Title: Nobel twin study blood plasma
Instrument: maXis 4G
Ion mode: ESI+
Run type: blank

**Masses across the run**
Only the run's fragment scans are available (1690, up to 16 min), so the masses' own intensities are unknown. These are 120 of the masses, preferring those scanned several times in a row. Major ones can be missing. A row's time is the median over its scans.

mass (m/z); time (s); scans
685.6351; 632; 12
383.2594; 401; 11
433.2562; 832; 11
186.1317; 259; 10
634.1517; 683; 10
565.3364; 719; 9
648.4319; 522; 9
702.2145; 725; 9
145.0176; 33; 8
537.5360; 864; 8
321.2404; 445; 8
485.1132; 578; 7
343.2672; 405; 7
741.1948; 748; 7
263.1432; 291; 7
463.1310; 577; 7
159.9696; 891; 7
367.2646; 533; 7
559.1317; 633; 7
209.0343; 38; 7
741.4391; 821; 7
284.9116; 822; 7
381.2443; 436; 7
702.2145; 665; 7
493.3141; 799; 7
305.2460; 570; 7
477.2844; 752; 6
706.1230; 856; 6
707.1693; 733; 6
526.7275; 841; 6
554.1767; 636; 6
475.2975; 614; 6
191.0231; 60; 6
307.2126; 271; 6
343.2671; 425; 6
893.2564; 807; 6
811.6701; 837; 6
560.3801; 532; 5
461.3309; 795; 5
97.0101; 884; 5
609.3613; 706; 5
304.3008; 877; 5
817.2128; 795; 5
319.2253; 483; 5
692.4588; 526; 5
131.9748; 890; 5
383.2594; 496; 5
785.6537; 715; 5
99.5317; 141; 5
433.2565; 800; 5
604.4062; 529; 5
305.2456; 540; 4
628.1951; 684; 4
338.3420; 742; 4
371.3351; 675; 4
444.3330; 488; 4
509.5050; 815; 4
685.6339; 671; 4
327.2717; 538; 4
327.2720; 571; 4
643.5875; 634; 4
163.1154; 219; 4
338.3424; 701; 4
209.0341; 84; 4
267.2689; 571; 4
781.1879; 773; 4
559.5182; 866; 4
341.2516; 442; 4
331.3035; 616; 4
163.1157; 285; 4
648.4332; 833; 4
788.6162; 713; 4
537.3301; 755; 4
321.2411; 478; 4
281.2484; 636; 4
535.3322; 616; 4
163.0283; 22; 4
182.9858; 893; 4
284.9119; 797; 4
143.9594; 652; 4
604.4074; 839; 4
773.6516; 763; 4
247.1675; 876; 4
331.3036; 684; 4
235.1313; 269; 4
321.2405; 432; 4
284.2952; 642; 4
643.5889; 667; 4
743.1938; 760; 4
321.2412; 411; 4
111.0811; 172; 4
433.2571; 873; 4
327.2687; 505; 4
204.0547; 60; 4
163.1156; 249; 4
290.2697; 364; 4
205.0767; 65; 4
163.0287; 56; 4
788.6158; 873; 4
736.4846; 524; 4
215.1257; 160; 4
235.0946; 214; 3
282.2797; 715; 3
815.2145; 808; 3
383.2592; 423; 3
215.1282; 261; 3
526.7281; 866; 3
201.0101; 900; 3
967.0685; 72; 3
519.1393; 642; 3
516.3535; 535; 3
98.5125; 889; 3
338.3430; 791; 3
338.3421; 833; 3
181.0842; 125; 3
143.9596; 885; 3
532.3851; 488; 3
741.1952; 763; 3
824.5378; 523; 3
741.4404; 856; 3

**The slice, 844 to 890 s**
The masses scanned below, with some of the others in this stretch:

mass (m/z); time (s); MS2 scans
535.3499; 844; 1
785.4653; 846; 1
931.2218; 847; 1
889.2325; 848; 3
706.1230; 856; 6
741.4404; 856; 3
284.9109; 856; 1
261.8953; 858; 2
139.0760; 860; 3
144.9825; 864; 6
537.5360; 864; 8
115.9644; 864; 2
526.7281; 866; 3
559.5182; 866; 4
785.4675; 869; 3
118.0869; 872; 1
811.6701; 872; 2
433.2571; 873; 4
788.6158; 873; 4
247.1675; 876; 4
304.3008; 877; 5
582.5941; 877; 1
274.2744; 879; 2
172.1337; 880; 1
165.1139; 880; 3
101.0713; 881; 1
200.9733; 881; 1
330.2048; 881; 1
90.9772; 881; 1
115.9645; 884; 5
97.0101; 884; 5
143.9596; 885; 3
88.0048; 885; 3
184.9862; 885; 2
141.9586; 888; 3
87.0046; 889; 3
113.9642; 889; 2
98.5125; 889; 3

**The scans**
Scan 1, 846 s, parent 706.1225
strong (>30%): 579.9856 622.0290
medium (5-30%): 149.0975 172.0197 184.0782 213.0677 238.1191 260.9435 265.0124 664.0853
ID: No confident match or formula.

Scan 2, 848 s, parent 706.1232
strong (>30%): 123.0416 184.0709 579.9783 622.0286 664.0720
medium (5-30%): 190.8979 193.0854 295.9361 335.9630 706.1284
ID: C28H32BrF3N3O10+ fits the precursor's mass; [M+H]+ of C28H31BrF3N3O10. Structure not assigned.
Fragment ions: 123.0416 C5H6F3+ | 184.0709 C7H10N3O3+ | 193.0854 C11H13O3+ | 579.9783 C19H14BrF3N3O10+ | 622.0286 C22H20BrF3N3O10+ (C6H12 lost) | 664.0720 C25H26BrF3N3O10+ (C3H6 lost) | 706.1284 C28H32BrF3N3O10+ (precursor)

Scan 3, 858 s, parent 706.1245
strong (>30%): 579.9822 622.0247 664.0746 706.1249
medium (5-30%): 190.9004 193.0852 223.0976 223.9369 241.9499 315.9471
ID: Losses from the precursor: C3H6 to 664.0746.

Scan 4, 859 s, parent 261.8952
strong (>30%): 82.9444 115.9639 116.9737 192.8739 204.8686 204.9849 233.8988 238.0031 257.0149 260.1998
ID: Reads as inorganic or metal-containing ion. Confidence 0.65.

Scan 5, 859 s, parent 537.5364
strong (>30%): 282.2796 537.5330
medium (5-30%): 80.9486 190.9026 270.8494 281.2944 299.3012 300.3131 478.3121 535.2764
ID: Ion C34H69N2O2+, likely [M+H]+ of C34H68N2O2; structure open. Confidence 0.80. Likely class: Fatty Acyls.
Candidates for C34H68N2O2 [M+H]+, with the chance of each: N-[2-(hexadecanoylamino)ethyl]hexadecanamide, CCCCCCCCCCCCCCCC(=O)NCCNC(=O)CCCCCCCCCCCCCCC: 38% | 2-hexyl-N-[2-(2-hexyldecanoylamino)ethyl]decanamide, CCCCCCCCC(CCCCCC)C(=O)NCCNC(=O)C(CCCCCC)CCCCCCCC: 5% | other: 57%
Fragment ions: 281.2944 C18H37N2+ | 282.2796 C18H36NO+ | 537.5330 C34H69N2O2+ (precursor)

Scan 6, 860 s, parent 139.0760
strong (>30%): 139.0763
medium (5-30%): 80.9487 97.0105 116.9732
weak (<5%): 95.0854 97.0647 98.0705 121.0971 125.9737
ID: Tentative composition C8H11O2+. This scan alone may not settle the call.

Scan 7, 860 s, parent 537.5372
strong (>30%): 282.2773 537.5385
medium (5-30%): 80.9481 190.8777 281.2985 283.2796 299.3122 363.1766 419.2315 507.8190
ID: Tentative composition C34H69N2O2+. This scan alone may not settle the call.

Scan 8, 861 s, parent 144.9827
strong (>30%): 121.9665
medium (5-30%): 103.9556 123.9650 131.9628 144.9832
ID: Reads as inorganic or metal-containing ion. Confidence 0.80.

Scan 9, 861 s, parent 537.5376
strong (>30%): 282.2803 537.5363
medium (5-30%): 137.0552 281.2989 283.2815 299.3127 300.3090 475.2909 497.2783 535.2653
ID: Tentative composition C34H69N2O2+. This scan alone may not settle the call. Confidence 0.73.
Candidates for C34H68N2O2 [M+H]+, with the chance of each: N-[2-(hexadecanoylamino)ethyl]hexadecanamide, CCCCCCCCCCCCCCCC(=O)NCCNC(=O)CCCCCCCCCCCCCCC: 24% | 2-hexyl-N-[2-(2-hexyldecanoylamino)ethyl]decanamide, CCCCCCCCC(CCCCCC)C(=O)NCCNC(=O)C(CCCCCC)CCCCCCCC: 5% | other: 71%
Fragment ions: 282.2803 C18H36NO+ | 537.5363 C34H69N2O2+ (precursor)

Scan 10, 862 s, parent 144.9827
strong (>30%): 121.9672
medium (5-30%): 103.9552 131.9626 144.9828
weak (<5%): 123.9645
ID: Reads as inorganic or metal-containing ion. Confidence 0.80.

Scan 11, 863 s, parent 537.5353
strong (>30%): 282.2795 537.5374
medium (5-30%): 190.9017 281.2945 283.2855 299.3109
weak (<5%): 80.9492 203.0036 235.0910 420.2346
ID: [M+H]+ of C34H68N2O2; a weak lead is N-[2-(hexadecanoylamino)ethyl]hexadecanamide, CCCCCCCCCCCCCCCC(=O)NCCNC(=O)CCCCCCCCCCCCCCC or something close to it. Confidence 0.65. Likely class: Fatty Acyls.
Fragment ions: 281.2945 C18H37N2+ | 282.2795 C18H36NO+ | 537.5374 C34H69N2O2+ (precursor)

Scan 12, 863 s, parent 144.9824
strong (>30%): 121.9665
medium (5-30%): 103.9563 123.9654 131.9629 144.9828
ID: Reads as inorganic or metal-containing ion. This scan alone may not settle the call. Confidence 0.74.

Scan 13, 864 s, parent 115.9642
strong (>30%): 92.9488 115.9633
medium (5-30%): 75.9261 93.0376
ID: Reads as inorganic or metal-containing ion. This scan alone may not settle the call. Confidence 0.78.

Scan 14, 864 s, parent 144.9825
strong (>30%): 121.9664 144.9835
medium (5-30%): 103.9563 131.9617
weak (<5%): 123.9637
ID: Reads as inorganic or metal-containing ion. This scan alone may not settle the call. Confidence 0.74.

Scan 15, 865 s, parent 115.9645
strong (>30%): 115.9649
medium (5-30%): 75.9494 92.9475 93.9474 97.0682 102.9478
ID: Reads as inorganic or metal-containing ion. Confidence 0.65.

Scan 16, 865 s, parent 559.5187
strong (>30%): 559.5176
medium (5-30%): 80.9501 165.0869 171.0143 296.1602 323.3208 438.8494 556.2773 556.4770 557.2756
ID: Comes out with scan 11, and together they fit one molecule, C34H68N2O2, as [M+H]+ there and [M+Na]+ here. That would make the ion C34H68N2NaO2+.

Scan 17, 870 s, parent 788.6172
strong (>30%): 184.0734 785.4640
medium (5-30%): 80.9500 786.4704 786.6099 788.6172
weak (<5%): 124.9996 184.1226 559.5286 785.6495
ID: [M+H]+ of PC 36:1, C44H86NO8P (rule-based lipid annotation). Only the total of carbons and double bonds is known.
Fragment ions: 184.0734 C5H15NO4P+ | 559.5286 C34H71O5+ | 788.6172 C44H87NO8P+ (precursor)

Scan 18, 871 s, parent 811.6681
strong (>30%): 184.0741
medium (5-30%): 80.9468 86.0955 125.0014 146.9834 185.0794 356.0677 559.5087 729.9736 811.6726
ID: Ion C47H92N2O6P+, likely [M+H]+ of C47H91N2O6P; structure open. Confidence 0.87.
Fragment ions: 86.0955 C5H12N+ | 146.9834 C4H4O4P+ | 184.0741 C5H15NO4P+ | 811.6726 C47H92N2O6P+ (precursor)

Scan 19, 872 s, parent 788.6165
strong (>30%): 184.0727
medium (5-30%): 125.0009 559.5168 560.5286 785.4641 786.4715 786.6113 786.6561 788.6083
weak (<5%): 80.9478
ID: [M+H]+ of PC 36:1, C44H86NO8P (rule-based lipid annotation).
Fragment ions: 184.0727 C5H15NO4P+ | 788.6083 C44H87NO8P+ (precursor)

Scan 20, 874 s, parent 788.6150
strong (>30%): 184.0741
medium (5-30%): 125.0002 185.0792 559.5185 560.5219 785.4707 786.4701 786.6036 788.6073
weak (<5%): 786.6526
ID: Fragments are those of a phosphatidylcholine. Mass fits PC 36:1, C44H86NO8P, as [M+H]+. Sum composition; the individual chains are not resolved.
Fragment ions: 125.0002 C2H6O4P+ | 184.0741 C5H15NO4P+ | 559.5185 C34H72O3P+ | 560.5219 C33H70NO5+ | 788.6073 C44H87NO8P+ (precursor)

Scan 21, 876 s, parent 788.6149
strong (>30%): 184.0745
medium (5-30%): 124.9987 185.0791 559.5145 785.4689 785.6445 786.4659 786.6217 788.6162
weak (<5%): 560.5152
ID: Lipid: PC 36:1 (C44H86NO8P, [M+H]+). Sum composition; the individual chains are not resolved.
Fragment ions: 560.5152 C33H71NO3P+ | 788.6162 C44H87NO8P+ (precursor)

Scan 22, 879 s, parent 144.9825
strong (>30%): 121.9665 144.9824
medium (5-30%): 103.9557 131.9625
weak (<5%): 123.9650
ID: Tentative composition C5H2N2NaS+. This spectrum alone may not be enough to confirm it. Much of the strong signal is not assigned to this ion.

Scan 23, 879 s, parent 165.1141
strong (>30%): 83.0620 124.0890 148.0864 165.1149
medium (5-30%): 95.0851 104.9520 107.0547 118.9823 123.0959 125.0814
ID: The ion is C8H13N4+. This scan alone may not settle the call.

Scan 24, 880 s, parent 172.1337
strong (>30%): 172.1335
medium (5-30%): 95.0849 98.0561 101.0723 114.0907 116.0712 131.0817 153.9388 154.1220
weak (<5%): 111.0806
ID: Tentative composition C9H18NO2+. Confidence 0.88.
Fragment ions: 95.0849 C7H11+ (C2H7NO2 lost) | 111.0806 C7H11O+ (C2H7NO lost) | 114.0907 C6H12NO+ (C3H6O lost) | 116.0712 C5H10NO2+ (C4H8 lost) | 154.1220 C9H16NO+ (H2O lost) | 172.1335 C9H18NO2+ (precursor)

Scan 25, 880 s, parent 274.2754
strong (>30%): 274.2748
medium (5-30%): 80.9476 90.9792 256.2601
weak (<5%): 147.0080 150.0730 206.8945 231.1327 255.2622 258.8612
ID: Tentative composition C16H36NO2+. This scan alone may not settle the call.

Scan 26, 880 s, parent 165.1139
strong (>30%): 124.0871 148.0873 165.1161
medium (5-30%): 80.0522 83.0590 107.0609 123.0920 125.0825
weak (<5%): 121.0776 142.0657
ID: Losses from the precursor: NH3 to 148.0873. Ranked ion formulas (unconfirmed): C8H13N4+, score 0.92. Under C8H13N4+: assigned ions: 148.0873 C8H10N3+, 125.0825 C5H9N4+, 124.0871 C6H10N3+, 123.0920 C7H11N2+, 107.0609 C6H7N2+.

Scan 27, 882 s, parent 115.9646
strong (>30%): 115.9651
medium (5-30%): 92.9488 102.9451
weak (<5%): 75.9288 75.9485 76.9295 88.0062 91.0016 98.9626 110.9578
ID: Reads as inorganic or metal-containing ion. Confidence 0.80.

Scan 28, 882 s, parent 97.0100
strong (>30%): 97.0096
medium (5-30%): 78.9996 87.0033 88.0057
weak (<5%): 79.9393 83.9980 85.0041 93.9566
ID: Tentative composition C2H3F2O2+.

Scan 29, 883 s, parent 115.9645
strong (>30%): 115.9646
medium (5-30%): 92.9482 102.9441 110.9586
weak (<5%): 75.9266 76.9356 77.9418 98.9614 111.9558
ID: Reads as inorganic or metal-containing ion. Confidence 0.80.

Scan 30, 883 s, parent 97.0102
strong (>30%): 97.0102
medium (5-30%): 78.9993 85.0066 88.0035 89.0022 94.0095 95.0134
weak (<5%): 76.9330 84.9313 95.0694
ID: Tentative composition C2H3F2O2+. This scan alone may not settle the call.

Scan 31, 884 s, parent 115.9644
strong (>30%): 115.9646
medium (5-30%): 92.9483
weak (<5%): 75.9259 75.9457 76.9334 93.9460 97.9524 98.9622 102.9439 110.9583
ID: Reads as inorganic or metal-containing ion. Confidence 0.80.

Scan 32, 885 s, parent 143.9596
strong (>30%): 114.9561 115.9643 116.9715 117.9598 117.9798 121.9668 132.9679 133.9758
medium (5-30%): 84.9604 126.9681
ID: Reads as inorganic or metal-containing ion. Confidence 0.80.

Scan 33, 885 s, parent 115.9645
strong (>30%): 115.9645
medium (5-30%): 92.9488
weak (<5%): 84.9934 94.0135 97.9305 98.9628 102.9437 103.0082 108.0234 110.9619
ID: Reads as inorganic or metal-containing ion. Confidence 0.80.

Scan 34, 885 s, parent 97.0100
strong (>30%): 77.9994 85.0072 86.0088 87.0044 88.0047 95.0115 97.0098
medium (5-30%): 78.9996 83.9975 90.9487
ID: Tentative composition C2H3F2O2+. Much of the strong signal is not assigned to this ion.

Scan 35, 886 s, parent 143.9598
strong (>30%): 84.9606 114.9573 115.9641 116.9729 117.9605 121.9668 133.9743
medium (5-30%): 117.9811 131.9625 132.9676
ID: Reads as inorganic or metal-containing ion. Confidence 0.80.

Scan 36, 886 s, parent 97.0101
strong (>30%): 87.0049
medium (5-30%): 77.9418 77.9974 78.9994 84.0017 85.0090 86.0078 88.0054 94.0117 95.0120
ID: Tentative composition C2H3F2O2+. Much of the strong signal is not assigned to this ion.

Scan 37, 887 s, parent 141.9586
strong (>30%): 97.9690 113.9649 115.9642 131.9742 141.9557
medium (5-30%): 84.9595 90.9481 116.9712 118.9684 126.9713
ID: Reads as inorganic or metal-containing ion. Confidence 0.65.

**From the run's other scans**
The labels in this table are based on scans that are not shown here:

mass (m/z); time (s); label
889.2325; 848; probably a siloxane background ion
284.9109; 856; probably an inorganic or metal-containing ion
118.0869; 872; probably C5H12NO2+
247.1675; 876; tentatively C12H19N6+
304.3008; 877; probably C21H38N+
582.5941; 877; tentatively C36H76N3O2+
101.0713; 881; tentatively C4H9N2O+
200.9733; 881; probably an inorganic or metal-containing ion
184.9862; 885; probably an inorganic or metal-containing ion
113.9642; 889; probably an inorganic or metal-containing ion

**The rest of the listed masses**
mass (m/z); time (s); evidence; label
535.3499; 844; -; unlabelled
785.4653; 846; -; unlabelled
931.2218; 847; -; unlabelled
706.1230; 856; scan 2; probably C28H31BrF3N3O10 [M+H]+
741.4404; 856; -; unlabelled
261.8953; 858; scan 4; probably an inorganic or metal-containing ion
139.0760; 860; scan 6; tentatively C8H11O2+
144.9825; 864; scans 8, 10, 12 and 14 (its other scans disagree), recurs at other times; probably an inorganic or metal-containing ion (perhaps background, or a peak's tail)
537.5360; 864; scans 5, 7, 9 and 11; tentatively N-[2-(hexadecanoylamino)ethyl]hexadecanamide or an isomer, C34H68N2O2 [M+H]+, usually a lab contaminant
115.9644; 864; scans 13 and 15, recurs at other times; probably an inorganic or metal-containing ion (perhaps background, or a peak's tail)
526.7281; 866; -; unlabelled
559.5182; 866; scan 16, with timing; probably [M+Na]+ of the molecule that gives 537.5360 (tentatively N-[2-(hexadecanoylamino)ethyl]hexadecanamide or an isomer), usually a lab contaminant
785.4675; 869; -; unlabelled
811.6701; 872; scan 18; probably C47H91N2O6P [M+H]+
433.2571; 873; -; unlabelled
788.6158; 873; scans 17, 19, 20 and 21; PC 36:1, C44H86NO8P [M+H]+
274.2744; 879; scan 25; tentatively C16H36NO2+
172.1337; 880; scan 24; tentatively C9H18NO2+
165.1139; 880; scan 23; probably C8H13N4+
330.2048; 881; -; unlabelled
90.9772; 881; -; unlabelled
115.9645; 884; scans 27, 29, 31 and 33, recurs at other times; probably an inorganic or metal-containing ion (perhaps background, or a peak's tail)
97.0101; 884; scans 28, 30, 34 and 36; tentatively C2H3F2O2+
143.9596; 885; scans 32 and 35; probably an inorganic or metal-containing ion
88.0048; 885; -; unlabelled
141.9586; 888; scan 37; probably an inorganic or metal-containing ion
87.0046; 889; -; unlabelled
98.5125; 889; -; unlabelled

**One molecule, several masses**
- At 864 s, 2 masses probably come from one molecule, tentatively N-[2-(hexadecanoylamino)ethyl]hexadecanamide or an isomer (C34H68N2O2), usually a lab contaminant: 537.5360 [M+H]+ and 559.5182 [M+Na]+.